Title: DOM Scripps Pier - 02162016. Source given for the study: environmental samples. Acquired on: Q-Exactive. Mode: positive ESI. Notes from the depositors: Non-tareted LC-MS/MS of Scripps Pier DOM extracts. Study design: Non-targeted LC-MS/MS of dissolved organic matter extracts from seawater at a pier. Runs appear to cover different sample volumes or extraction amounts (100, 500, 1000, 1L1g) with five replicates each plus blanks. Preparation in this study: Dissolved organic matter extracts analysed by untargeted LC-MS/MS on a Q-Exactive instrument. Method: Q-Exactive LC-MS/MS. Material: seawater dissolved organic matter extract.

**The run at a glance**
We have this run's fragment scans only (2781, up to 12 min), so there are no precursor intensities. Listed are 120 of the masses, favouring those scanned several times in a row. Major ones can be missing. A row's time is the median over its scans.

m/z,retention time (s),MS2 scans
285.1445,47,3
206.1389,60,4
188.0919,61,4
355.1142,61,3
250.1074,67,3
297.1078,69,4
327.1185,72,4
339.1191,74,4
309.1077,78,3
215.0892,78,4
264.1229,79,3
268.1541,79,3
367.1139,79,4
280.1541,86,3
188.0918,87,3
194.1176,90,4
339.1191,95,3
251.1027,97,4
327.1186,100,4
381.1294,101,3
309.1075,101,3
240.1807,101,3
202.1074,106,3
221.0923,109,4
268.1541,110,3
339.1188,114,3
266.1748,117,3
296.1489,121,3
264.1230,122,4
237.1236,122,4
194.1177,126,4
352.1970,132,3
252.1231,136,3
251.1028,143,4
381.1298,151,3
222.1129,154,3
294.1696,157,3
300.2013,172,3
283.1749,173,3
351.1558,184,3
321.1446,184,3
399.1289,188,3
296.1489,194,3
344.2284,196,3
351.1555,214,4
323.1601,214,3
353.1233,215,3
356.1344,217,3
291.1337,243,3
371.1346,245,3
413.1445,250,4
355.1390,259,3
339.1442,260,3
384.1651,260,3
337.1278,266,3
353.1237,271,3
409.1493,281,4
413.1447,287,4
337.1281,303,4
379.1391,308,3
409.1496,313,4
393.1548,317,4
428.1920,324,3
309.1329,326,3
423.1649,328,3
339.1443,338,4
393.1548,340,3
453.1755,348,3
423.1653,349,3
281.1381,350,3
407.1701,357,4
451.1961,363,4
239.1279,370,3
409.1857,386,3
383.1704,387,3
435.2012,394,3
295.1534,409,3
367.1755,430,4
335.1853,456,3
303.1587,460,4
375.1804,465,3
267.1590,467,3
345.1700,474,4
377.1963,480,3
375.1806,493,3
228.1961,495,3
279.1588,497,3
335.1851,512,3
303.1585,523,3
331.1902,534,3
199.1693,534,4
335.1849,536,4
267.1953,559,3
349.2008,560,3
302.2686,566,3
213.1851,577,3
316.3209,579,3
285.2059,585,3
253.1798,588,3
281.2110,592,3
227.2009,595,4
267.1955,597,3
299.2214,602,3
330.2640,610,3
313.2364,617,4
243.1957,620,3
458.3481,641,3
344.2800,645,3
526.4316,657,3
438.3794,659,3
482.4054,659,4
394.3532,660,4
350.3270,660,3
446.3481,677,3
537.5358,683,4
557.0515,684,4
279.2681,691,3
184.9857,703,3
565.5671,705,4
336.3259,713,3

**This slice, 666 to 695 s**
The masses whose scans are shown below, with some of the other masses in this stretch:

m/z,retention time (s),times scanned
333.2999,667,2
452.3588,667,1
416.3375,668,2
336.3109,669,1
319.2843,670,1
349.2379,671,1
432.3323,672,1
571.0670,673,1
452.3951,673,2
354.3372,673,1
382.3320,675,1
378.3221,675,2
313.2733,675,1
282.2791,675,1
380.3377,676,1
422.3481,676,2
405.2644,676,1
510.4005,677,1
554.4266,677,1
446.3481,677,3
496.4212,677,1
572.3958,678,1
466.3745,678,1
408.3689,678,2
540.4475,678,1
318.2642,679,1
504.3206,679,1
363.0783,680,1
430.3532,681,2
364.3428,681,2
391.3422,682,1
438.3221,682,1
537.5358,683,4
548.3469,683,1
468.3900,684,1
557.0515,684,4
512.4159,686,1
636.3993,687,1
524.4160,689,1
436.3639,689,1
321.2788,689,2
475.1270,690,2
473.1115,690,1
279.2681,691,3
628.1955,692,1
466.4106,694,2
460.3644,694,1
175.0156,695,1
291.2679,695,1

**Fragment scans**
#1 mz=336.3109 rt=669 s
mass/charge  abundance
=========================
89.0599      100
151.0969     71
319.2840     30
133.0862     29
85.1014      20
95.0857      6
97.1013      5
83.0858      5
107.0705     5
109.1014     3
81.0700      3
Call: Likely Triethylene Glycol Monododecyl Ether, CCCCCCCCCCCCOCCOCCOCCO or a close isomer (C18H38O4, [M+NH4]+). Likely class: Organooxygen compounds.
Peak formulas, by exact mass: 319.2840: C18H39O4+ (loss of NH3) | 151.0969: C6H15O4+ | 107.0705: C4H11O3+ | 97.1013: C7H13+ | 95.0857: C7H11+ | 85.1014: C6H13+ | 83.0858: C6H11+

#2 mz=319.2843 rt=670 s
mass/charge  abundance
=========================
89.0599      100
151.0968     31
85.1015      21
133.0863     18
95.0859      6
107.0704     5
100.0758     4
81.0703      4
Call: Comes out with scan 1, and the two masses fit one molecule, C18H38O4, as [M+NH4]+ there and [M+H]+ here. Level 3: C18H38O4 | [M+H]+ | Triethylene Glycol Monododecyl Ether or isomer | CCCCCCCCCCCCOCCOCCOCCO Chain isomers are possible.
Peak formulas, by exact mass: 151.0968: C6H15O4+ | 107.0704: C4H11O3+ | 85.1015: C6H13+

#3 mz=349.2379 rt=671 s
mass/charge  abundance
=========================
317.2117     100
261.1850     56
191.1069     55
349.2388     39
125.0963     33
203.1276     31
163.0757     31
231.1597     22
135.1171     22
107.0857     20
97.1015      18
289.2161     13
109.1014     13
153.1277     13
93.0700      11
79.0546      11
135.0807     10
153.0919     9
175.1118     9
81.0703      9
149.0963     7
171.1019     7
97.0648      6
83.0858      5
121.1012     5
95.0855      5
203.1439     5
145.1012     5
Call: Ion C21H33O4+, likely [M+H]+ of C21H32O4; structure open.
Peak formulas, by exact mass: 349.2388: C21H33O4+ (precursor) | 317.2117: C20H29O3+ (loss of CH4O) | 289.2161: C19H29O2+ (loss of C2H4O2) | 261.1850: C17H25O2+ (loss of C4H8O2) | 231.1597: C12H23O4+ | 203.1439: C14H19O+ | 203.1276: C10H19O4+ | 191.1069: C12H15O2+ | 175.1118: C12H15O+ | 171.1019: C9H15O3+ | 163.0757: C10H11O2+ | 153.1277: C10H17O+ | 153.0919: C9H13O2+ | 149.0963: C10H13O+ | 145.1012: C11H13+ | 135.1171: C10H15+ | 135.0807: C9H11O+ | 125.0963: C8H13O+ | 121.1012: C9H13+ | 109.1014: C8H13+ | 107.0857: C8H11+ | 97.1015: C7H13+ | 97.0648: C6H9O+ | 95.0855: C7H11+ | 93.0700: C7H9+ | 83.0858: C6H11+ | 81.0703: C6H9+ | 79.0546: C6H7+

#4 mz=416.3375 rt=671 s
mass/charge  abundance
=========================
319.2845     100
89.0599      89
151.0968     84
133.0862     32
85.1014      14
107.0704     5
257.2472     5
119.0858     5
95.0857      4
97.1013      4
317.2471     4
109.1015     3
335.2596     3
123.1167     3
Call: Composition C23H46NO5+; not identified further.
Peak formulas, by exact mass: 319.2845: C18H39O4+ (loss of C5H7NO) | 257.2472: C16H33O2+ | 151.0968: C6H15O4+ | 119.0858: C9H11+ | 107.0704: C4H11O3+ | 95.0857: C7H11+ | 85.1014: C6H13+

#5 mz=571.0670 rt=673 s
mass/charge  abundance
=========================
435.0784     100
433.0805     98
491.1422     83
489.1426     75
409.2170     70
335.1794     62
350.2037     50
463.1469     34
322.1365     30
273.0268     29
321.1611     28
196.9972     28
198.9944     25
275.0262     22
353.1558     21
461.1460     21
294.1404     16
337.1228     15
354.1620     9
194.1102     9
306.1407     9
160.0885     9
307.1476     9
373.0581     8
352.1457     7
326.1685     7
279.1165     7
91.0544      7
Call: Low-mass fragments fit 91.0544 C7H7+.

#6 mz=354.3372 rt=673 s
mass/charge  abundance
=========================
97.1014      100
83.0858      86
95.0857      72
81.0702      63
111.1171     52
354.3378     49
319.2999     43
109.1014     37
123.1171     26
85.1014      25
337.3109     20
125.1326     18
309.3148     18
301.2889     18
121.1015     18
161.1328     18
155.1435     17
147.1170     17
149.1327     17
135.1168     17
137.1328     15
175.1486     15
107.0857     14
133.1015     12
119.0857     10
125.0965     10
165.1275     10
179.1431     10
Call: Level 3: related to the [M+H]+ ion of a known compound, NCCCCCCCCCCCCCCCC(=O)C1CCCCC1, with +O (+15.9949 Da). That gives C22H43NO2 ([M+H]+). The link is tentative.
Peak formulas, by exact mass: 354.3378: C22H44NO2+ (precursor) | 337.3109: C22H41O2+ (loss of NH3) | 319.2999: C22H39O+ (loss of H2O + NH3) | 179.1431: C12H19O+ | 165.1275: C11H17O+ | 149.1327: C11H17+ | 135.1168: C10H15+ | 125.1326: C9H17+ | 125.0965: C8H13O+ | 123.1171: C9H15+ | 121.1015: C9H13+ | 111.1171: C8H15+ | 109.1014: C8H13+ | 107.0857: C8H11+ | 97.1014: C7H13+ | 95.0857: C7H11+ | 85.1014: C6H13+ | 83.0858: C6H11+ | 81.0702: C6H9+

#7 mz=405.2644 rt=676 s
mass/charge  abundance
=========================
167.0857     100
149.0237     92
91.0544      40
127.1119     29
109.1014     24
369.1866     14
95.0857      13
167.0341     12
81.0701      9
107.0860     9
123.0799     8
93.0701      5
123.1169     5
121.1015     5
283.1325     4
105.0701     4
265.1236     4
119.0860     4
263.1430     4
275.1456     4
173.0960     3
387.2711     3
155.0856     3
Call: Ion C24H37O5+, likely [M+H]+ of C24H36O5; structure open.
Peak formulas, by exact mass: 167.0857: C13H11+ | 167.0341: C8H7O4+ | 149.0237: C8H5O3+ | 127.1119: C8H15O+ | 123.1169: C9H15+ | 123.0799: C8H11O+ | 121.1015: C9H13+ | 109.1014: C8H13+ | 107.0860: C8H11+ | 105.0701: C8H9+ | 95.0857: C7H11+ | 93.0701: C7H9+ | 91.0544: C7H7+ | 81.0701: C6H9+

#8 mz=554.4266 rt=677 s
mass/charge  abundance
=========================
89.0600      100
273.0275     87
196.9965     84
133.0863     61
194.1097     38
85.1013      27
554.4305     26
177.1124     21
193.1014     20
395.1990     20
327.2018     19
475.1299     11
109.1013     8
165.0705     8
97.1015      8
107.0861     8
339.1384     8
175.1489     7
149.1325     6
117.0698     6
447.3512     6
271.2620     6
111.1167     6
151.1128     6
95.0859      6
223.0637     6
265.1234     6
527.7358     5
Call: Ion C28H60NO9+, likely [M+NH4]+ of C28H56O9; structure open.
Peak formulas, by exact mass: 554.4305: C28H60NO9+ (precursor) | 327.2018: C14H31O8+ | 194.1097: C15H14+• | 193.1014: C15H13+ | 177.1124: C8H17O4+ | 175.1489: C13H19+ | 165.0705: C13H9+ | 151.1128: C10H15O+ | 149.1325: C11H17+ | 133.0863: C6H13O3+ | 117.0698: C9H9+ | 111.1167: C8H15+ | 109.1013: C8H13+ | 107.0861: C8H11+ | 97.1015: C7H13+ | 95.0859: C7H11+ | 89.0600: C4H9O2+ | 85.1013: C6H13+

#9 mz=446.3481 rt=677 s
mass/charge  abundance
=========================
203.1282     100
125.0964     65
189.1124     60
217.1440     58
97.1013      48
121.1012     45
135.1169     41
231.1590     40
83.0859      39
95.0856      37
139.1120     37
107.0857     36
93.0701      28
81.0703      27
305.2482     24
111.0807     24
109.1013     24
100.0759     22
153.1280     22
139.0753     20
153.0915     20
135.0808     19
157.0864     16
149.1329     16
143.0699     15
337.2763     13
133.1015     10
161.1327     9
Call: Composition C24H48NO6+; not identified further.
Peak formulas, by exact mass: 231.1590: C12H23O4+ | 217.1440: C11H21O4+ | 203.1282: C10H19O4+ | 189.1124: C9H17O4+ | 161.1327: C12H17+ | 157.0864: C8H13O3+ | 153.1280: C10H17O+ | 153.0915: C9H13O2+ | 149.1329: C11H17+ | 143.0699: C7H11O3+ | 139.1120: C9H15O+ | 139.0753: C8H11O2+ | 135.1169: C10H15+ | 135.0808: C9H11O+ | 133.1015: C10H13+ | 125.0964: C8H13O+ | 121.1012: C9H13+ | 111.0807: C7H11O+ | 109.1013: C8H13+ | 107.0857: C8H11+ | 97.1013: C7H13+ | 95.0856: C7H11+ | 93.0701: C7H9+ | 83.0859: C6H11+ | 81.0703: C6H9+

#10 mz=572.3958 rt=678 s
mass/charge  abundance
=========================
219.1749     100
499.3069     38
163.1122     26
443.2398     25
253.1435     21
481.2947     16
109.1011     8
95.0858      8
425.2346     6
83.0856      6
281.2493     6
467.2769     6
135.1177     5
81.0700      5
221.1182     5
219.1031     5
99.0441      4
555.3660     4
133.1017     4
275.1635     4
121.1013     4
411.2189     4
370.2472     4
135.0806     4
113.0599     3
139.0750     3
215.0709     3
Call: Ion C34H54NO6+, likely [M+NH4]+ of C34H50O6; structure open. Likely class: Benzene and substituted derivatives.
Peak formulas, by exact mass: 499.3069: C30H43O6+ (loss of C4H11N) | 275.1635: C17H23O3+ | 253.1435: C14H21O4+ | 221.1182: C13H17O3+ | 219.1749: C15H23O+ | 163.1122: C11H15O+ | 135.1177: C10H15+ | 133.1017: C10H13+ | 121.1013: C9H13+ | 109.1011: C8H13+ | 99.0441: C5H7O2+ | 95.0858: C7H11+ | 83.0856: C6H11+ | 81.0700: C6H9+

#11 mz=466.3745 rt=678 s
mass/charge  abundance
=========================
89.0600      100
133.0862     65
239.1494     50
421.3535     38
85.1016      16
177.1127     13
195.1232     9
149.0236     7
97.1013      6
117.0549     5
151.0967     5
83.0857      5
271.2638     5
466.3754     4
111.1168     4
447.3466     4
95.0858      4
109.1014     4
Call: Ion C24H52NO7+, likely [M+NH4]+ of C24H48O7; structure open. Likely class: Carboxylic acids and derivatives.
Peak formulas, by exact mass: 466.3754: C24H52NO7+ (precursor) | 421.3535: C23H49O6+ (loss of CH3NO) | 271.2638: C17H35O2+ | 239.1494: C10H23O6+ | 195.1232: C8H19O5+ | 151.0967: C6H15O4+ | 117.0549: C5H9O3+ | 111.1168: C8H15+ | 97.1013: C7H13+ | 85.1016: C6H13+ | 83.0857: C6H11+

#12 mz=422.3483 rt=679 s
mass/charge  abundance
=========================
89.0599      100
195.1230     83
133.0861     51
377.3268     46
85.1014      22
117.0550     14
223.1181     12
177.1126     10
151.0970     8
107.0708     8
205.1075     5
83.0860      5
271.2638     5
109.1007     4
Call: Ion C22H48NO6+, likely [M+NH4]+ of C22H44O6; structure open. Likely class: Carboxylic acids and derivatives.
Peak formulas, by exact mass: 377.3268: C21H45O5+ (loss of CH3NO) | 271.2638: C17H35O2+ | 223.1181: C9H19O6+ | 205.1075: C9H17O5+ | 195.1230: C8H19O5+ | 151.0970: C6H15O4+ | 117.0550: C5H9O3+ | 109.1007: C8H13+ | 107.0708: C4H11O3+ | 85.1014: C6H13+ | 83.0860: C6H11+
Chance of each structure for C22H44O6 [M+NH4]+: CCCCCCCCCCCCCOCCOCCOCCOCCOC=O (in silico): 12% | other: 88%

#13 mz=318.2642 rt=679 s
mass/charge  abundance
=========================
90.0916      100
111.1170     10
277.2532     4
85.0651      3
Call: Ranked ion formulas (unconfirmed): C17H36NO4+ 0.81. Assuming C17H36NO4+: assigned ions: 111.1170 C8H15+, 90.0916 C4H12NO+.

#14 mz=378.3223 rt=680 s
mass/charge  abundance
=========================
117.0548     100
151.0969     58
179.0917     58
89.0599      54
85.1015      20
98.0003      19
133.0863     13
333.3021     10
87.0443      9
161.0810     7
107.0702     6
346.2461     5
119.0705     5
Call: Ion C20H44NO5+, likely [M+NH4]+ of C20H40O5; structure open.
Peak formulas, by exact mass: 179.0917: C7H15O5+ | 161.0810: C7H13O4+ | 151.0969: C6H15O4+ | 119.0705: C5H11O3+ | 117.0548: C5H9O3+ | 107.0702: C4H11O3+ | 87.0443: C4H7O2+ | 85.1015: C6H13+

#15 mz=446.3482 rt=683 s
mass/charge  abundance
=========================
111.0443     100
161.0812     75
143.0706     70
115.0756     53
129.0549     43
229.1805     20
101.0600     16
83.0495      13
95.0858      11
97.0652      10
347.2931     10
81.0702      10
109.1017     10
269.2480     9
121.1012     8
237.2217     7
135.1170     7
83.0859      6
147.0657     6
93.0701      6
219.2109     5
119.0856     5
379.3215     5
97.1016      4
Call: Ion C24H48NO6+, likely [M+NH4]+ of C24H44O6; structure open.
Peak formulas, by exact mass: 269.2480: C17H33O2+ | 237.2217: C16H29O+ | 229.1805: C13H25O3+ | 219.2109: C16H27+ | 161.0812: C7H13O4+ | 147.0657: C6H11O4+ | 143.0706: C7H11O3+ | 135.1170: C10H15+ | 129.0549: C6H9O3+ | 121.1012: C9H13+ | 119.0856: C9H11+ | 115.0756: C6H11O2+ | 111.0443: C6H7O2+ | 109.1017: C8H13+ | 101.0600: C5H9O2+ | 97.1016: C7H13+ | 97.0652: C6H9O+ | 95.0858: C7H11+ | 93.0701: C7H9+ | 83.0859: C6H11+ | 83.0495: C5H7O+ | 81.0702: C6H9+

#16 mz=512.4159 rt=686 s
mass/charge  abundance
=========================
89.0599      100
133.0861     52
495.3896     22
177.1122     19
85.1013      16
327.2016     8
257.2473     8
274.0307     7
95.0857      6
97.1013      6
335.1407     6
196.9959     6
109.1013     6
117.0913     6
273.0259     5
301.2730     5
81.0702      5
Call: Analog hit: Polidocanol | CCCCCCCCCCCCOCCOCCOCCOCCOCCOCCOCCOCCOCCO | [M+NH4]+ | delta -88.0524 | -C4H8O2. Formula C26H54O8, [M+NH4]+. The formula is firmer than the structure.
Peak formulas, by exact mass: 495.3896: C26H55O8+ (loss of NH3) | 327.2016: C14H31O8+ | 257.2473: C16H33O2+ | 177.1122: C8H17O4+ | 133.0861: C6H13O3+ | 117.0913: C6H13O2+ | 97.1013: C7H13+ | 89.0599: C4H9O2+ | 85.1013: C6H13+

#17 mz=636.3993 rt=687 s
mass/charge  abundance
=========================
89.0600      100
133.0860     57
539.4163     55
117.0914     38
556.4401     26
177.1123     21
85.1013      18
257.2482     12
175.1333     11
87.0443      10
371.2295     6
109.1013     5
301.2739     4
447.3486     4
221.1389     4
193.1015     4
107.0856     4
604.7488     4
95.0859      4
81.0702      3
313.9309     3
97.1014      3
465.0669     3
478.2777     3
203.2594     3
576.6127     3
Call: Likely CCCCCCCCCCCCOCCOCCOCCOCCOCCOCCOCCOCCOS(=O)(=O)O or a close isomer (C28H58O12S, [M+NH4]+). Likely class: Organic sulfuric acids and derivatives.
Peak formulas, by exact mass: 539.4163: C28H59O9+ (loss of H3NO3S) | 301.2739: C18H37O3+ | 257.2482: C16H33O2+ | 177.1123: C8H17O4+ | 175.1333: C9H19O3+ | 133.0860: C6H13O3+ | 117.0914: C6H13O2+ | 109.1013: C8H13+ | 89.0600: C4H9O2+ | 87.0443: C4H7O2+ | 85.1013: C6H13+

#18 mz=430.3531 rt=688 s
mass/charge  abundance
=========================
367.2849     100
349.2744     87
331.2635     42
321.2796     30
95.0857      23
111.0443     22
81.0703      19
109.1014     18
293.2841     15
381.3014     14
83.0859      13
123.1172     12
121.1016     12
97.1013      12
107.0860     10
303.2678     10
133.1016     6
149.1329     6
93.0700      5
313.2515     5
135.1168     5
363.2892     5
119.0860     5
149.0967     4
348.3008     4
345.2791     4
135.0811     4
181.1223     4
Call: Composition C24H48NO5+; not identified further.
Peak formulas, by exact mass: 381.3014: C23H41O4+ | 367.2849: C22H39O4+ | 363.2892: C23H39O3+ | 349.2744: C22H37O3+ | 331.2635: C22H35O2+ | 321.2796: C21H37O2+ | 303.2678: C21H35O+ | 293.2841: C20H37O+ | 149.1329: C11H17+ | 149.0967: C10H13O+ | 135.1168: C10H15+ | 133.1016: C10H13+ | 123.1172: C9H15+ | 121.1016: C9H13+ | 119.0860: C9H11+ | 111.0443: C6H7O2+ | 109.1014: C8H13+ | 107.0860: C8H11+ | 97.1013: C7H13+ | 95.0857: C7H11+ | 93.0700: C7H9+ | 83.0859: C6H11+ | 81.0703: C6H9+

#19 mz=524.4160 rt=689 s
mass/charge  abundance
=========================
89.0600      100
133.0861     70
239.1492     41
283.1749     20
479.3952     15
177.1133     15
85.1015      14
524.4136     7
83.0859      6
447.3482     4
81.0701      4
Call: Ion C27H58NO8+, likely [M+NH4]+ of C27H54O8; structure open.
Peak formulas, by exact mass: 524.4136: C27H58NO8+ (precursor) | 479.3952: C26H55O7+ (loss of CH3NO) | 283.1749: C12H27O7+ | 239.1492: C10H23O6+ | 85.1015: C6H13+ | 83.0859: C6H11+

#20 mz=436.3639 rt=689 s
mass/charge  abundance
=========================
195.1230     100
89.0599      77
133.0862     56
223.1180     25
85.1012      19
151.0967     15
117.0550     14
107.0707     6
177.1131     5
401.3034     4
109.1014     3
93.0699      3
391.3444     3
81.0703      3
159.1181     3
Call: Ion C23H50NO6+, likely [M+NH4]+ of C23H46O6; structure open.
Peak formulas, by exact mass: 223.1180: C9H19O6+ | 195.1230: C8H19O5+ | 151.0967: C6H15O4+ | 117.0550: C5H9O3+ | 107.0707: C4H11O3+ | 85.1012: C6H13+
Chance of each structure for C23H46O6 [M+NH4]+: CCCCCCCCCCCCCCOCCOCCOCCOCCOC=O (in silico): 14% | other: 86%

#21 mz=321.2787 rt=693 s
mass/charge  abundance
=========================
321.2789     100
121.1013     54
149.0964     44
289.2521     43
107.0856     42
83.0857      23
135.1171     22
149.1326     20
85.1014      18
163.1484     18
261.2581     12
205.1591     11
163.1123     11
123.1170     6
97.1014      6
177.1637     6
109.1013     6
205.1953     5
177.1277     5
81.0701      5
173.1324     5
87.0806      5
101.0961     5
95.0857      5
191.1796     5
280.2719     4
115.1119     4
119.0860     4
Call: Composition C21H37O2+; not identified further.
Peak formulas, by exact mass: 321.2789: C21H37O2+ (precursor) | 289.2521: C20H33O+ (loss of CH4O) | 261.2581: C19H33+ (loss of C2H4O2) | 205.1953: C15H25+ | 205.1591: C14H21O+ | 191.1796: C14H23+ | 177.1637: C13H21+ | 177.1277: C12H17O+ | 173.1324: C13H17+ | 163.1484: C12H19+ | 163.1123: C11H15O+ | 149.1326: C11H17+ | 149.0964: C10H13O+ | 135.1171: C10H15+ | 123.1170: C9H15+ | 121.1013: C9H13+ | 119.0860: C9H11+ | 115.1119: C7H15O+ | 109.1013: C8H13+ | 107.0856: C8H11+ | 101.0961: C6H13O+ | 97.1014: C7H13+ | 95.0857: C7H11+ | 87.0806: C5H11O+ | 85.1014: C6H13+ | 83.0857: C6H11+ | 81.0701: C6H9+

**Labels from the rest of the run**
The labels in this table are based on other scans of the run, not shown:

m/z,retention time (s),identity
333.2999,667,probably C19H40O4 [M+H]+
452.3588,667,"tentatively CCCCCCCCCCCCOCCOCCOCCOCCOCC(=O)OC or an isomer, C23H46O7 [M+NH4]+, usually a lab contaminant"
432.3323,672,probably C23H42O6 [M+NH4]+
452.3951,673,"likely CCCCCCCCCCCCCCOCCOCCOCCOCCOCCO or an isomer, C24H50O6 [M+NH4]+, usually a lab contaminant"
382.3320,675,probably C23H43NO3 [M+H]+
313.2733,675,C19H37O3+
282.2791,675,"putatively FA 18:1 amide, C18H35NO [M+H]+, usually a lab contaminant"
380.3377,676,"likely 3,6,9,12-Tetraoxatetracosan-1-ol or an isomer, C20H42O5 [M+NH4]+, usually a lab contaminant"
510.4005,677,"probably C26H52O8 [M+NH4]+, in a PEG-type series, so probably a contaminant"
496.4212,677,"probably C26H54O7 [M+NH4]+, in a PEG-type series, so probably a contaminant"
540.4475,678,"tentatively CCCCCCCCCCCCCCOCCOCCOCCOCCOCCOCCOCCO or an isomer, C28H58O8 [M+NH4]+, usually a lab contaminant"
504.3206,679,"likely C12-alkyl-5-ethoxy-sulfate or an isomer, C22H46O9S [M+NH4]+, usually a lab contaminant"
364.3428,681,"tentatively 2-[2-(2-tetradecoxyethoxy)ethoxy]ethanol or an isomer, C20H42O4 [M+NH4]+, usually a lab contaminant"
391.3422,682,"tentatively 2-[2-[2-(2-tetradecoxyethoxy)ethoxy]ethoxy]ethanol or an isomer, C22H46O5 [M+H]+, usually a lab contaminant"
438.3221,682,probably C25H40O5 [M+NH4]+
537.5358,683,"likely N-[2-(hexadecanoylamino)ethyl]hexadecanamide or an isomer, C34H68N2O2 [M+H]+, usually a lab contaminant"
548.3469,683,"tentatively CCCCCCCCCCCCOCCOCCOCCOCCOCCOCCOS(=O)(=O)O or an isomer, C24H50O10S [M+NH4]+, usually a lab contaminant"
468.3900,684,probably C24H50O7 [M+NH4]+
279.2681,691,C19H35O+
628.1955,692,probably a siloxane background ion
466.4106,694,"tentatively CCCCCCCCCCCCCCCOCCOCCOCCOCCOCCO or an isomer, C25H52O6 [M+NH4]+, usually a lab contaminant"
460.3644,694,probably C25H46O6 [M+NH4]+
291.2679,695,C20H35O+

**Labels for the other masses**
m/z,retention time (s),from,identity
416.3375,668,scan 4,C23H46NO5+
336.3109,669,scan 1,"likely Triethylene Glycol Monododecyl Ether or an isomer, C18H38O4 [M+NH4]+, usually a lab contaminant"
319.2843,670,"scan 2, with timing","probably [M+H]+ of the molecule that gives 336.3109 (likely Triethylene Glycol Monododecyl Ether or an isomer), usually a lab contaminant"
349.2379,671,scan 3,probably C21H32O4 [M+H]+
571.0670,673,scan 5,unknown
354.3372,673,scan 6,probably C22H43NO2 [M+H]+
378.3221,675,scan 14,"probably C20H40O5 [M+NH4]+, in a PEG-type series, so probably a contaminant"
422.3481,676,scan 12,"probably C22H44O6 [M+NH4]+, in a PEG-type series, so probably a contaminant"
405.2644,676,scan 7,probably C24H36O5 [M+H]+
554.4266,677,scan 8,"probably C28H56O9 [M+NH4]+, in a PEG-type series, so probably a contaminant"
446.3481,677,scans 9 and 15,probably C24H44O6 [M+NH4]+
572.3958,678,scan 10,probably C34H50O6 [M+NH4]+
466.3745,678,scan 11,"probably C24H48O7 [M+NH4]+, in a PEG-type series, so probably a contaminant"
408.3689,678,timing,"probably [M+NH4]+ of the molecule that gives 391.3422 (C22H46O5), usually a lab contaminant"
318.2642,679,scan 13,unknown
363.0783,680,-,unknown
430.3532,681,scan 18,C24H48NO5+
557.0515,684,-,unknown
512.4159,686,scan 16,probably C26H54O8 [M+NH4]+
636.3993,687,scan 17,"likely CCCCCCCCCCCCOCCOCCOCCOCCOCCOCCOCCOCCOS(=O)(=O)O or an isomer, C28H58O12S [M+NH4]+, usually a lab contaminant"
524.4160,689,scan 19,probably C27H54O8 [M+NH4]+
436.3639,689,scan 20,probably C23H46O6 [M+NH4]+
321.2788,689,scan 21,C21H37O2+
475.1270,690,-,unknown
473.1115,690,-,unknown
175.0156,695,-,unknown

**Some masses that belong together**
- At 669 s, 2 masses probably come from one molecule, likely Triethylene Glycol Monododecyl Ether or an isomer (C18H38O4), usually a lab contaminant: 336.3109 [M+NH4]+ and 319.2843 [M+H]+.
- At 682 s, 2 masses probably come from one molecule, tentatively 2-[2-[2-(2-tetradecoxyethoxy)ethoxy]ethoxy]ethanol or an isomer (C22H46O5), usually a lab contaminant: 391.3422 [M+H]+ and 408.3689 [M+NH4]+.